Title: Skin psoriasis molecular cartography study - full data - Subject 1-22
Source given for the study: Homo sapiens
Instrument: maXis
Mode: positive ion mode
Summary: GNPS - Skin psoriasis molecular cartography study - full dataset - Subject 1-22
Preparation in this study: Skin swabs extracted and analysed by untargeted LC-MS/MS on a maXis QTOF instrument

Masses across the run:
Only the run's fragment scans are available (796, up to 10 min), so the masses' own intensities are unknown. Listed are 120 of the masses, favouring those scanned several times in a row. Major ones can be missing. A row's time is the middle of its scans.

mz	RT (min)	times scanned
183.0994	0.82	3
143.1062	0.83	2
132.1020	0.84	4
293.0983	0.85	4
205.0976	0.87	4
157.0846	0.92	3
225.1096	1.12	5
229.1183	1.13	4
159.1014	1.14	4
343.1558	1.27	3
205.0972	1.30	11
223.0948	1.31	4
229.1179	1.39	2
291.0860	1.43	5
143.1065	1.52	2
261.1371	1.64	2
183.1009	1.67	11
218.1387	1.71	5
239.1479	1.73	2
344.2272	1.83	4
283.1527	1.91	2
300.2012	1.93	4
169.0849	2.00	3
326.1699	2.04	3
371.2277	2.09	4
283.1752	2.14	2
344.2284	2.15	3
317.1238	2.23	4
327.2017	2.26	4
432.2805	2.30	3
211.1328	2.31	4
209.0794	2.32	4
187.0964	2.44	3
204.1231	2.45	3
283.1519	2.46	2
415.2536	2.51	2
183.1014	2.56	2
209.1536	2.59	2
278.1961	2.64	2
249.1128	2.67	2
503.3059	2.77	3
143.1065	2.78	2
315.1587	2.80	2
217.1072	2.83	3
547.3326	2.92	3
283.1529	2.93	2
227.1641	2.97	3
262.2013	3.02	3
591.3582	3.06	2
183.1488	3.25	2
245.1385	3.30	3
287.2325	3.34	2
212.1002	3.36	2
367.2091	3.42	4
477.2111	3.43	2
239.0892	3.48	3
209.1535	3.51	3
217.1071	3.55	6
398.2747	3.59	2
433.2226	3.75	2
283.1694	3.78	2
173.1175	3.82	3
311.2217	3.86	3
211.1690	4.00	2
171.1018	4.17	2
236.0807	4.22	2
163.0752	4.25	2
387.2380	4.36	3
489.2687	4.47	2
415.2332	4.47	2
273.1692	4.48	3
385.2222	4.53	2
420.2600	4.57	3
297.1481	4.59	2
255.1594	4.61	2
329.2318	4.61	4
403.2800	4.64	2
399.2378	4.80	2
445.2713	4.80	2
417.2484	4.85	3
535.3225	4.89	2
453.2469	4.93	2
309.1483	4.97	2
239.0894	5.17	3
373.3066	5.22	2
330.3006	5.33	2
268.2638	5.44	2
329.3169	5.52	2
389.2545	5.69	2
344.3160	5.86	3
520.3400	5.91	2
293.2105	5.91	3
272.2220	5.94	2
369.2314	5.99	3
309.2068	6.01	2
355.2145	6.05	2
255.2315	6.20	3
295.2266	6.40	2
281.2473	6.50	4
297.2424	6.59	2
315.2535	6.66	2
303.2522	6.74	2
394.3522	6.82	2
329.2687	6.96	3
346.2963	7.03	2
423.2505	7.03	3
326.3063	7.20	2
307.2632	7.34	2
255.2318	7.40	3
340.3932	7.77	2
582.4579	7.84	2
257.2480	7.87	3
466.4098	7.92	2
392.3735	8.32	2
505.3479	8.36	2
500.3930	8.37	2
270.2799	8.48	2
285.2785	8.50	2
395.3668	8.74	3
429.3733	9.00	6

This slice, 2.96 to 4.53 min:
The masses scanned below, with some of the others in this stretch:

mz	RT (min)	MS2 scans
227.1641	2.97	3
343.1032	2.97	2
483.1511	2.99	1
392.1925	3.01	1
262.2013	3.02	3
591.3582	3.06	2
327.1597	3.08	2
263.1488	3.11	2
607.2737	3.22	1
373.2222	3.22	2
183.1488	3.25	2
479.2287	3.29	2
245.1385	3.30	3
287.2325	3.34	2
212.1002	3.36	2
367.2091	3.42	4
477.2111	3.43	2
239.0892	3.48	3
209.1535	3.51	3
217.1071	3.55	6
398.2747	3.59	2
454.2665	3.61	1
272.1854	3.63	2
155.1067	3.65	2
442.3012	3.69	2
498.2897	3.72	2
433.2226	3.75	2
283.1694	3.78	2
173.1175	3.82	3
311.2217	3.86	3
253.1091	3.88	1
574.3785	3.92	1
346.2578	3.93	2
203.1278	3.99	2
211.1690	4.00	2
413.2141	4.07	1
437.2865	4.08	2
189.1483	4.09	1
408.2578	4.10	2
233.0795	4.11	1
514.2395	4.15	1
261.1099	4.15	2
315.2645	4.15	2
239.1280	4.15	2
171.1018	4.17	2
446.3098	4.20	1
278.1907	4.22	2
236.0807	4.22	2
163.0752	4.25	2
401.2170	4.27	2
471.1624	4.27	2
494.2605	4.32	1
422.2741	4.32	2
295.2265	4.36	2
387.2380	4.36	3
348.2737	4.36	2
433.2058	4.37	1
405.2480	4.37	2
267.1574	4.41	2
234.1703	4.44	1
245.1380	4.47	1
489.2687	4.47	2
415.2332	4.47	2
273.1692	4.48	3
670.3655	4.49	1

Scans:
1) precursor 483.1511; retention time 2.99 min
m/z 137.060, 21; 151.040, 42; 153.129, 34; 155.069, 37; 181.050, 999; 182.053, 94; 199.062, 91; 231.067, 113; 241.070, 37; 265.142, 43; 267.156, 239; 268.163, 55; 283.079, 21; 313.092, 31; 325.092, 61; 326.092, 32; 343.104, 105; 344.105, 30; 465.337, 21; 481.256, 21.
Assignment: [M+H]+ of C22H26O12; a weak lead is 4-Hydroxy-2-methoxyphenol 1-O-(6-O-syringoyl)glucoside, COc1cc(O)ccc1OC1OC(COC(=O)c2cc(OC)c(O)c(OC)c2)C(O)C(O)C1O or something close to it. Likely class: Tannins.
Fragment ions: 343.104: C15H19O9+ | 325.092: C15H17O8+ | 265.142: C15H21O4+ | 231.067: C13H11O4+ | 181.050: C9H9O4+
Possible structures for C22H26O12 [M+H]+ (probability): 4-Hydroxy-2-methoxyphenol 1-O-(6-O-syringoyl)glucoside, COc1cc(O)ccc1OC1OC(COC(=O)c2cc(OC)c(O)c(OC)c2)C(O)C(O)C1O 0.20 | COc1cc(OC2OC(COC(=O)c3cc(OC)c(O)c(OC)c3)C(O)C(O)C2O)ccc1O 0.11 | not listed 0.69

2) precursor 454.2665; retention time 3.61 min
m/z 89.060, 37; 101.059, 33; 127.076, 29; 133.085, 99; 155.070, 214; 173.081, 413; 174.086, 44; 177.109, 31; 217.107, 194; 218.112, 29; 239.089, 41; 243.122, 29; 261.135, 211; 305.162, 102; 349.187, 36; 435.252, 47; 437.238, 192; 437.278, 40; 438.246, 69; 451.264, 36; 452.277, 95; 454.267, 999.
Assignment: The ion is C20H40NO10+. Likely class: Carboxylic acids and derivatives.
Fragment ions: 454.267: precursor | 437.238: C20H37O10+ | 349.187: C16H29O8+ | 305.162: C17H23NO4+• | 261.135: C12H21O6+ | 243.122: C12H19O5+ | 239.089: C12H15O5+ | 217.107: C10H17O5+ | 173.081: C8H13O4+ | 155.070: C8H11O3+ | 133.085: C6H13O3+ | 127.076: C7H11O2+ | 101.059: C5H9O2+ | 89.060: C4H9O2+

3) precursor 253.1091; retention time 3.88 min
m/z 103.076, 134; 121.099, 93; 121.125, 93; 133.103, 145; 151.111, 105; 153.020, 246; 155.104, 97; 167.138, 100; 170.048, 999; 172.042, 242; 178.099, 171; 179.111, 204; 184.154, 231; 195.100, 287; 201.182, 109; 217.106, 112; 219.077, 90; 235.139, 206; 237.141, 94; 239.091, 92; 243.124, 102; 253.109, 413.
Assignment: Small ions: 103.076 C5H11O2+.

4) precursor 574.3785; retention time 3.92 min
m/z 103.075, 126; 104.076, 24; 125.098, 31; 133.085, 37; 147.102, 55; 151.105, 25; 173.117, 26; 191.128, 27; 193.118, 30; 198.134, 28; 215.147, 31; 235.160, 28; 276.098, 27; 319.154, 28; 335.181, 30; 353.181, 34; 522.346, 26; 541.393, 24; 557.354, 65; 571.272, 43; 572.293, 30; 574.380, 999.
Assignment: Mass differences fit NH3 to 557.354.

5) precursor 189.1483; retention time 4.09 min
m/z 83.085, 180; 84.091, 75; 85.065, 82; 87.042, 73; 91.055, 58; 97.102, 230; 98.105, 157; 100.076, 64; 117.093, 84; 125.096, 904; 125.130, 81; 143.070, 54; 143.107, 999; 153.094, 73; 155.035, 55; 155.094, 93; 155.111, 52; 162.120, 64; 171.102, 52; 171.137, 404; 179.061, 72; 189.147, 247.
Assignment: Likely formula C10H20O3 ([M+H]+, ion C10H21O3+). A better scan would help confirm this.
Fragment ions: 189.147: precursor | 171.137: C10H19O2+ | 143.107: C8H15O2+ | 125.096: C8H13O+ | 91.055: C7H7+ | 85.065: C5H9O+ | 83.085: C6H11+
Possible structures for C10H20O3 [M+H]+ (probability): r-ethyl-3-hydroxyoctanoate, CCCCCC(O)CC(=O)OCC 0.20 | ethyl 8-hydroxyoctanoate, CCOC(=O)CCCCCCCO 0.07 | ethyl 5-hydroxyoctanoate, CCCC(O)CCCC(=O)OCC 0.03 | not listed 0.70

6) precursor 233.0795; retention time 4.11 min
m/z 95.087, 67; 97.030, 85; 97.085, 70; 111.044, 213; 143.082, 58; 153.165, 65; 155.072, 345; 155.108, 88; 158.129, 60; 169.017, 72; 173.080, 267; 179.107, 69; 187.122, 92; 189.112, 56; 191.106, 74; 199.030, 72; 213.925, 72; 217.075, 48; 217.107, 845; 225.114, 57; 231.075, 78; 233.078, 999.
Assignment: Best ion formula, uncertain: C13H13O4+. This spectrum alone may not be enough to confirm it.

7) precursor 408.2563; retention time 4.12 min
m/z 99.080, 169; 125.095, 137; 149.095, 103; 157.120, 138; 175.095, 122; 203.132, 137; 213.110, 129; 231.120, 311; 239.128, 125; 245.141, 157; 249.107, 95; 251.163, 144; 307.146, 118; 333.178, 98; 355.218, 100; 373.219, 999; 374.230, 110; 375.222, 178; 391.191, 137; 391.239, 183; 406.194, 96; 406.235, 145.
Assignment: Tentatively Lubiprostone, CCCCC(F)(F)C1(O)CCC2C(CC(=O)C2CCCCCCC(=O)O)O1 (C20H32F2O5, [M+NH4]+). A better scan would help confirm this.
Fragment ions: 373.219: C20H31F2O4+ | 251.163: C12H24FO4+ | 239.128: C10H20FO5+ | 231.120: C12H17F2O2+ | 213.110: C12H15F2O+ | 175.095: C8H15O4+ | 125.095: C8H13O+ | 99.080: C6H11O+
Possible structures for C20H32F2O5 [M+NH4]+ (probability): Lubiprostone, CCCCC(F)(F)C1(O)CCC2C(CC(=O)C2CCCCCCC(=O)O)O1 0.55 | CCCCC(F)(F)C(=O)CCC1C(O)CC(=O)C1CCCCCCC(=O)O 0.09 | CCCCC(F)(F)C(O)CCC1C(=O)CC(O)C1CC=CCCCC(=O)O 0.03 | not listed 0.33

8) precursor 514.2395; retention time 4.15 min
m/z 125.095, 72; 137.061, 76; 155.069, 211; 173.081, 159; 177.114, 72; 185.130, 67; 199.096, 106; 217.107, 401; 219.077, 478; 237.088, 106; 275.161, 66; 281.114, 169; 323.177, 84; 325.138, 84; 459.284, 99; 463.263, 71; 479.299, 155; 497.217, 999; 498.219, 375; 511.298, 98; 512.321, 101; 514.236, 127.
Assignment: Tentative formulas, best first: C26H37NNaO8+, score 0.08.

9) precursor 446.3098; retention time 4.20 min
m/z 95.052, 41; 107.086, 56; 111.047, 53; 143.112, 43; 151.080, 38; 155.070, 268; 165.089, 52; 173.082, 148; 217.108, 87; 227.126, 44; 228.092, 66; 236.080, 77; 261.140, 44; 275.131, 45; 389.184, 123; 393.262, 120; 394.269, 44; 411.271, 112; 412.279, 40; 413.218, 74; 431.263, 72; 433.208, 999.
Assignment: Mass differences fit H2O + NH3 to 411.271. Small ions: 107.086 C8H11+.

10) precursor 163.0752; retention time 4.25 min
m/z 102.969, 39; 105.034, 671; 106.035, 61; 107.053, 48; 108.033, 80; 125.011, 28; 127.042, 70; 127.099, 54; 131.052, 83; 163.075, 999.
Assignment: Likely formula C10H10O2 ([M+H]+, ion C10H11O2+).
Fragment ions: 163.075: precursor | 105.034: C7H5O+
Possible structures for C10H10O2 [M+H]+ (probability): [6-(2-methoxyethenyl)cyclohexa-2,4-dien-1-ylidene]methanone, COC=CC1C=CC=CC1=C=O 0.27 | 5-ethoxy-2-benzofuran, CCOc1ccc2cocc2c1 0.19 | Benzoylacetone, CC(=O)CC(=O)c1ccccc1 0.13 | Allyl benzoate, C=CCOC(=O)c1ccccc1 0.07 | not listed 0.34

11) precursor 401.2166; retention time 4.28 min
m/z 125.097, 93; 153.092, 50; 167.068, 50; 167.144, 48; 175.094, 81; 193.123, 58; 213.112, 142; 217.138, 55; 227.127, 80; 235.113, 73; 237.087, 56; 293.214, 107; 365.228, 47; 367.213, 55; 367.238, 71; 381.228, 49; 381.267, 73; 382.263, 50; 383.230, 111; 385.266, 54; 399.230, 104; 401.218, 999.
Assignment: Best ion formula, uncertain: C20H33O8+. Another ion of the same compound would help confirm this.

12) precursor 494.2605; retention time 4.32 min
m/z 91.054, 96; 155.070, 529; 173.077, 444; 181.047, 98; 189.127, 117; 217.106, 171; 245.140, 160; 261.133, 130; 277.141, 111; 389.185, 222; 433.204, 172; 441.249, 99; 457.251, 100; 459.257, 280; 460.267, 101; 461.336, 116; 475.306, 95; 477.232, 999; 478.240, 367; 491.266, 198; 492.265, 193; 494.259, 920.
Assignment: Mass differences fit NH3 to 477.232. Small ions: 91.054 C7H7+.

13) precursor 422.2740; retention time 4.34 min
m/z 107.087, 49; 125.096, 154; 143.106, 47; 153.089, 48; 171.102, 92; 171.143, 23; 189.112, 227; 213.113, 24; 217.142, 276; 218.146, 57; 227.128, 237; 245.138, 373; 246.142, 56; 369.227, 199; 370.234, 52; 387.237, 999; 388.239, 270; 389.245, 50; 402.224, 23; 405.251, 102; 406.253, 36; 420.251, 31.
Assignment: Best ion formula, uncertain: C20H40NO8+.
Fragment ions: 405.251: C20H37O8+ | 387.237: C20H35O7+ | 369.227: C20H33O6+ | 245.138: C12H21O5+ | 227.128: C12H19O4+ | 217.142: C11H21O4+ | 189.112: C9H17O4+ | 171.102: C9H15O3+ | 143.106: C8H15O2+ | 125.096: C8H13O+

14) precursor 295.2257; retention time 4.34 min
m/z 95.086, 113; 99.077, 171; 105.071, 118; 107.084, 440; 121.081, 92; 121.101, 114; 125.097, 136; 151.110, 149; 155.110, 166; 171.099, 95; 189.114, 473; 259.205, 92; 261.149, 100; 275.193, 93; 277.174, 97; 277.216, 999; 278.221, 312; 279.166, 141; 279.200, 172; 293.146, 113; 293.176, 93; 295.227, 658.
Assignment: The ion is C18H31O3+.

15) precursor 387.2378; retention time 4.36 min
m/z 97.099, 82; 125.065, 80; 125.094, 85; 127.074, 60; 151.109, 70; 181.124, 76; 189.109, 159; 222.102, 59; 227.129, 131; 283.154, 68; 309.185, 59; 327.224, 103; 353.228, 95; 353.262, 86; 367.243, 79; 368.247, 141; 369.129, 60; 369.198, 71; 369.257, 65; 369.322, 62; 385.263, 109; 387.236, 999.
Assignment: Best ion formula, uncertain: C20H35O7+.

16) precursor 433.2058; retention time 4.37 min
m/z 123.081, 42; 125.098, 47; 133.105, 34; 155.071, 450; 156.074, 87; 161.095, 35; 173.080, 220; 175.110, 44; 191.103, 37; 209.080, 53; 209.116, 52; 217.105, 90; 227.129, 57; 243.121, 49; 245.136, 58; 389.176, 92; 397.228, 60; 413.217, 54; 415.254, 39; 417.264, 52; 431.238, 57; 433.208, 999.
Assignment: Likely formula C20H32O10 ([M+H]+, ion C20H33O10+). A better scan would help confirm this.
Fragment ions: 433.208: precursor | 245.136: C12H21O5+ | 243.121: C12H19O5+ | 227.129: C12H19O4+ | 217.105: C10H17O5+ | 209.116: C12H17O3+ | 209.080: C11H13O4+ | 175.110: C12H15O+ | 173.080: C8H13O4+ | 155.071: C8H11O3+ | 123.081: C8H11O+
Possible structures for C20H32O10 [M+H]+ (probability): 1,4,7,14,17,20-hexaoxacyclohexacosane-8,13,21,26-tetrone, O=C1CCCCC(=O)OCCOCCOC(=O)CCCCC(=O)OCCOCCO1 0.40 | not listed 0.60

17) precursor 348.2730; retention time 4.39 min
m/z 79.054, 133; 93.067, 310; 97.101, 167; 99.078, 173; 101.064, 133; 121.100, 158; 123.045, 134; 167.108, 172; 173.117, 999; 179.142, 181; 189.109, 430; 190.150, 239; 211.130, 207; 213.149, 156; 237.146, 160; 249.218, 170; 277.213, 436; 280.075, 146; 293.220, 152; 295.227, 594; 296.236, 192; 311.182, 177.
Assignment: The ion is C18H38NO5+. A better scan would help confirm this. Much of the strong signal is not assigned to this ion.

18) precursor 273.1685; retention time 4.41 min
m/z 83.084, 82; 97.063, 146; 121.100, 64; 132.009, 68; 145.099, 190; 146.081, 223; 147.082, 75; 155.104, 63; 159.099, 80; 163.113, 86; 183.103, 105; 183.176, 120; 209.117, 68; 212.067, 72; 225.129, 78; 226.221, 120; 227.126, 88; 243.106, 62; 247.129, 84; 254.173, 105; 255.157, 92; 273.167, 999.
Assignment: Best ion formula, uncertain: C14H25O5+. A better scan would help confirm this.

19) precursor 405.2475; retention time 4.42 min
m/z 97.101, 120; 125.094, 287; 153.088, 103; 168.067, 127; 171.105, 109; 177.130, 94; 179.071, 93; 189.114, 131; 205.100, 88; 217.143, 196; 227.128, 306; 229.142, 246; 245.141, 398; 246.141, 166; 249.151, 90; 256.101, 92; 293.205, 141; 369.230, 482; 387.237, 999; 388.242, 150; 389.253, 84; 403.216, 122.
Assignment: Best ion formula, uncertain: C20H37O8+.
Fragment ions: 387.237: C20H35O7+ | 369.230: C20H33O6+ | 229.142: C12H21O4+ | 227.128: C12H19O4+ | 217.143: C11H21O4+ | 205.100: C16H13+ | 179.071: C10H11O3+ | 97.101: C7H13+

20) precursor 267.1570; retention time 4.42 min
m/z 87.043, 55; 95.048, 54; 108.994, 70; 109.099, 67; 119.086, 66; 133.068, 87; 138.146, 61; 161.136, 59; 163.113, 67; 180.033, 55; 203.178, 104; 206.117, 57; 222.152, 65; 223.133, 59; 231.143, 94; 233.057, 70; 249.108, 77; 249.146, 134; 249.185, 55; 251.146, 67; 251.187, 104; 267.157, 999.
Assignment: Best ion formula, uncertain: C15H23O4+. A better scan would help confirm this.

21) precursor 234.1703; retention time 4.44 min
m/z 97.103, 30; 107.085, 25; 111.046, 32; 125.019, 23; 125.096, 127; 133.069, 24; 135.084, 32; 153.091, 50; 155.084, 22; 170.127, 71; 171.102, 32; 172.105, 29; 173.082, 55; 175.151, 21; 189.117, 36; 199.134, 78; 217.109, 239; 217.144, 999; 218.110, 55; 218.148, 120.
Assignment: Tentatively azelaic acid monoethyl ester, CCOC(=O)CCCCCCCC(=O)O (C11H20O4, [M+NH4]+). A better scan would help confirm this.
Fragment ions: 217.144: C11H21O4+ | 199.134: C11H19O3+ | 153.091: C9H13O2+ | 125.096: C8H13O+
Possible structures for C11H20O4 [M+NH4]+ (probability): azelaic acid monoethyl ester, CCOC(=O)CCCCCCCC(=O)O 0.58 | not listed 0.42

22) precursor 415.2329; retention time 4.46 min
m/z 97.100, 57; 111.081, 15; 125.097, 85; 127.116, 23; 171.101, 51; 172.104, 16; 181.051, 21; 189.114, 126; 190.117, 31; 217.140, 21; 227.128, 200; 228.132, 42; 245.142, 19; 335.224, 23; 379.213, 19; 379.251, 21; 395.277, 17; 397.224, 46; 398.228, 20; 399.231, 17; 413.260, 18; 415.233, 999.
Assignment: Best ion formula, uncertain: C21H35O8+. May be an in-source fragment.
Fragment ions: 415.233: precursor | 397.224: C21H33O7+ | 379.213: C21H31O6+ | 227.128: C12H19O4+ | 171.101: C9H15O3+ | 125.097: C8H13O+ | 111.081: C7H11O+

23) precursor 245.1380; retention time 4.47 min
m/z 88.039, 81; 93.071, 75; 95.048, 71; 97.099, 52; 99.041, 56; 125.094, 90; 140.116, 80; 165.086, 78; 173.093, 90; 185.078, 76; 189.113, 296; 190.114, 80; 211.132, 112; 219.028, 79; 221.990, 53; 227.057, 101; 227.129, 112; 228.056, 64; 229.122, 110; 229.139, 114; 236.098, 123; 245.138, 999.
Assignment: Best ion formula, uncertain: C12H21O5+. A better scan would help confirm this.

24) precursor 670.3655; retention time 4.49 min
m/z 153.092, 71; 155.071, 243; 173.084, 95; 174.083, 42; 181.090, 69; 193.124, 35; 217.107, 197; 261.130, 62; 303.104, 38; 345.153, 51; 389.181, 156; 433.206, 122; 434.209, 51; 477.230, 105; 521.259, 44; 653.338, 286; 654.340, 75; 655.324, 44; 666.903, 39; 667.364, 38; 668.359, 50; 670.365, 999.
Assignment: Tentative formulas, best first: C36H52N3O9+, score 0.11. Mass differences fit NH3 to 653.338.

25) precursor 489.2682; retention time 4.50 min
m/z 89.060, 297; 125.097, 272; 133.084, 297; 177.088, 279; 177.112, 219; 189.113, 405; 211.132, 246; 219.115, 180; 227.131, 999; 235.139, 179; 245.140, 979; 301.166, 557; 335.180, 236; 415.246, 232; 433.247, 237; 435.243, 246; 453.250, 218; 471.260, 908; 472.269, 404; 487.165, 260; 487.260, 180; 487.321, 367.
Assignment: Best ion formula, uncertain: C24H41O10+. A better scan would help confirm this.

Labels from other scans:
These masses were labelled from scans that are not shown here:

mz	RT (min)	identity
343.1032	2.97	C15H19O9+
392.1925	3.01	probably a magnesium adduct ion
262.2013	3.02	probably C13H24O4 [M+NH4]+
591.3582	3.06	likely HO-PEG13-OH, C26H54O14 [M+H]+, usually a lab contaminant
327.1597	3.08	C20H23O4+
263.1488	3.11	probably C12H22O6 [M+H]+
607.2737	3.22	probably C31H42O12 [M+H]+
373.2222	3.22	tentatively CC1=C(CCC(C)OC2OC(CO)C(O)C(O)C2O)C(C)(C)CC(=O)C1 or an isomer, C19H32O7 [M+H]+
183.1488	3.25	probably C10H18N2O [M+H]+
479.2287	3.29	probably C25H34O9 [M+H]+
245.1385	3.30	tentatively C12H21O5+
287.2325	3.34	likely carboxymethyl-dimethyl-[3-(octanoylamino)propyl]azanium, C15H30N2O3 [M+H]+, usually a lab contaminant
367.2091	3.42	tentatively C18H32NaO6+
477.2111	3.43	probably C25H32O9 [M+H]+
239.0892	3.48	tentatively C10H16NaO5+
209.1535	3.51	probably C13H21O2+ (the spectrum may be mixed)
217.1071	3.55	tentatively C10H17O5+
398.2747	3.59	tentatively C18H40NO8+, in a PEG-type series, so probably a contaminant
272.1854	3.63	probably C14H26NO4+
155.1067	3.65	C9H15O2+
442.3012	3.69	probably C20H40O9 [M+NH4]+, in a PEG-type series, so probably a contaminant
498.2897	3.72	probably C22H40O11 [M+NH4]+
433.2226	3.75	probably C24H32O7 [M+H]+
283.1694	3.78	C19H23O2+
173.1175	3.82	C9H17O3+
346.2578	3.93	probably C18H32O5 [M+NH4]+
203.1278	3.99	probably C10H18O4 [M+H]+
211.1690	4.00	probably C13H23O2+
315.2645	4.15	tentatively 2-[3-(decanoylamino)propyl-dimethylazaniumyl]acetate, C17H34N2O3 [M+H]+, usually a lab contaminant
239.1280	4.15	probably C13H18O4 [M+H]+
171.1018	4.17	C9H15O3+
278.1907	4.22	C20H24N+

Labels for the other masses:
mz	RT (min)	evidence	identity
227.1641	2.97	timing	probably [M+H-H2O]+ of the molecule that gives 262.2013 (C13H24O4)
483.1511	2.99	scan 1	tentatively 4-Hydroxy-2-methoxyphenol 1-O-(6-O-syringoyl)glucoside or an isomer, C22H26O12 [M+H]+
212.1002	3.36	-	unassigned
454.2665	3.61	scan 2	C20H40NO10+
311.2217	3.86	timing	probably [M+H-H2O]+ of the molecule that gives 346.2578 (C18H32O5)
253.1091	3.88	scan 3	unassigned
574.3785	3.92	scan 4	unassigned
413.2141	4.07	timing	probably [M+Na]+ of the molecule that gives 408.2578 (tentatively Lubiprostone)
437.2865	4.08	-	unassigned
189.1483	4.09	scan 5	probably C10H20O3 [M+H]+
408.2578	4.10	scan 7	tentatively Lubiprostone, C20H32F2O5 [M+NH4]+
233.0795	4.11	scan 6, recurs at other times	tentatively C13H13O4+ (perhaps background, or a peak's tail)
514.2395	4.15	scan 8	unassigned
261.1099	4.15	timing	probably [M+Na]+ of the molecule that gives 239.1280 (C13H18O4)
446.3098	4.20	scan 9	unassigned
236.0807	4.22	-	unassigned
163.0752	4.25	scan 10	probably C10H10O2 [M+H]+
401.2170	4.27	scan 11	tentatively C20H33O8+
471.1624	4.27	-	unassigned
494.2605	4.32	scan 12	unassigned
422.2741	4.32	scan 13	tentatively C20H40NO8+
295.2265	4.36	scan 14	probably C18H31O3+
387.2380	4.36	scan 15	tentatively C20H35O7+
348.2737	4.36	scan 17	probably C18H38NO5+ (the spectrum may be mixed)
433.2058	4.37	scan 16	probably C20H32O10 [M+H]+
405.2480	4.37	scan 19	tentatively C20H37O8+
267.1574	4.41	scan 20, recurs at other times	tentatively C15H23O4+ (perhaps background, or a peak's tail)
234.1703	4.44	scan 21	tentatively azelaic acid monoethyl ester, C11H20O4 [M+NH4]+
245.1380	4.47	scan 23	tentatively C12H21O5+
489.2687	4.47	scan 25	tentatively C24H41O10+
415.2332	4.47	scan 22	tentatively C21H35O8+
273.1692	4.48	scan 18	tentatively C14H25O5+
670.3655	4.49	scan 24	unassigned

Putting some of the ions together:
- At 3.02 min, 2 masses probably come from one molecule, C13H24O4: 262.2013 [M+NH4]+ and 227.1641 [M+H-H2O]+.
- At 3.93 min, 2 masses probably come from one molecule, C18H32O5: 346.2578 [M+NH4]+ and 311.2217 [M+H-H2O]+.
- At 4.10 min, 2 masses probably come from one molecule, tentatively Lubiprostone (C20H32F2O5): 408.2578 [M+NH4]+ and 413.2141 [M+Na]+.
- At 4.15 min, 2 masses probably come from one molecule, C13H18O4: 239.1280 [M+H]+ and 261.1099 [M+Na]+.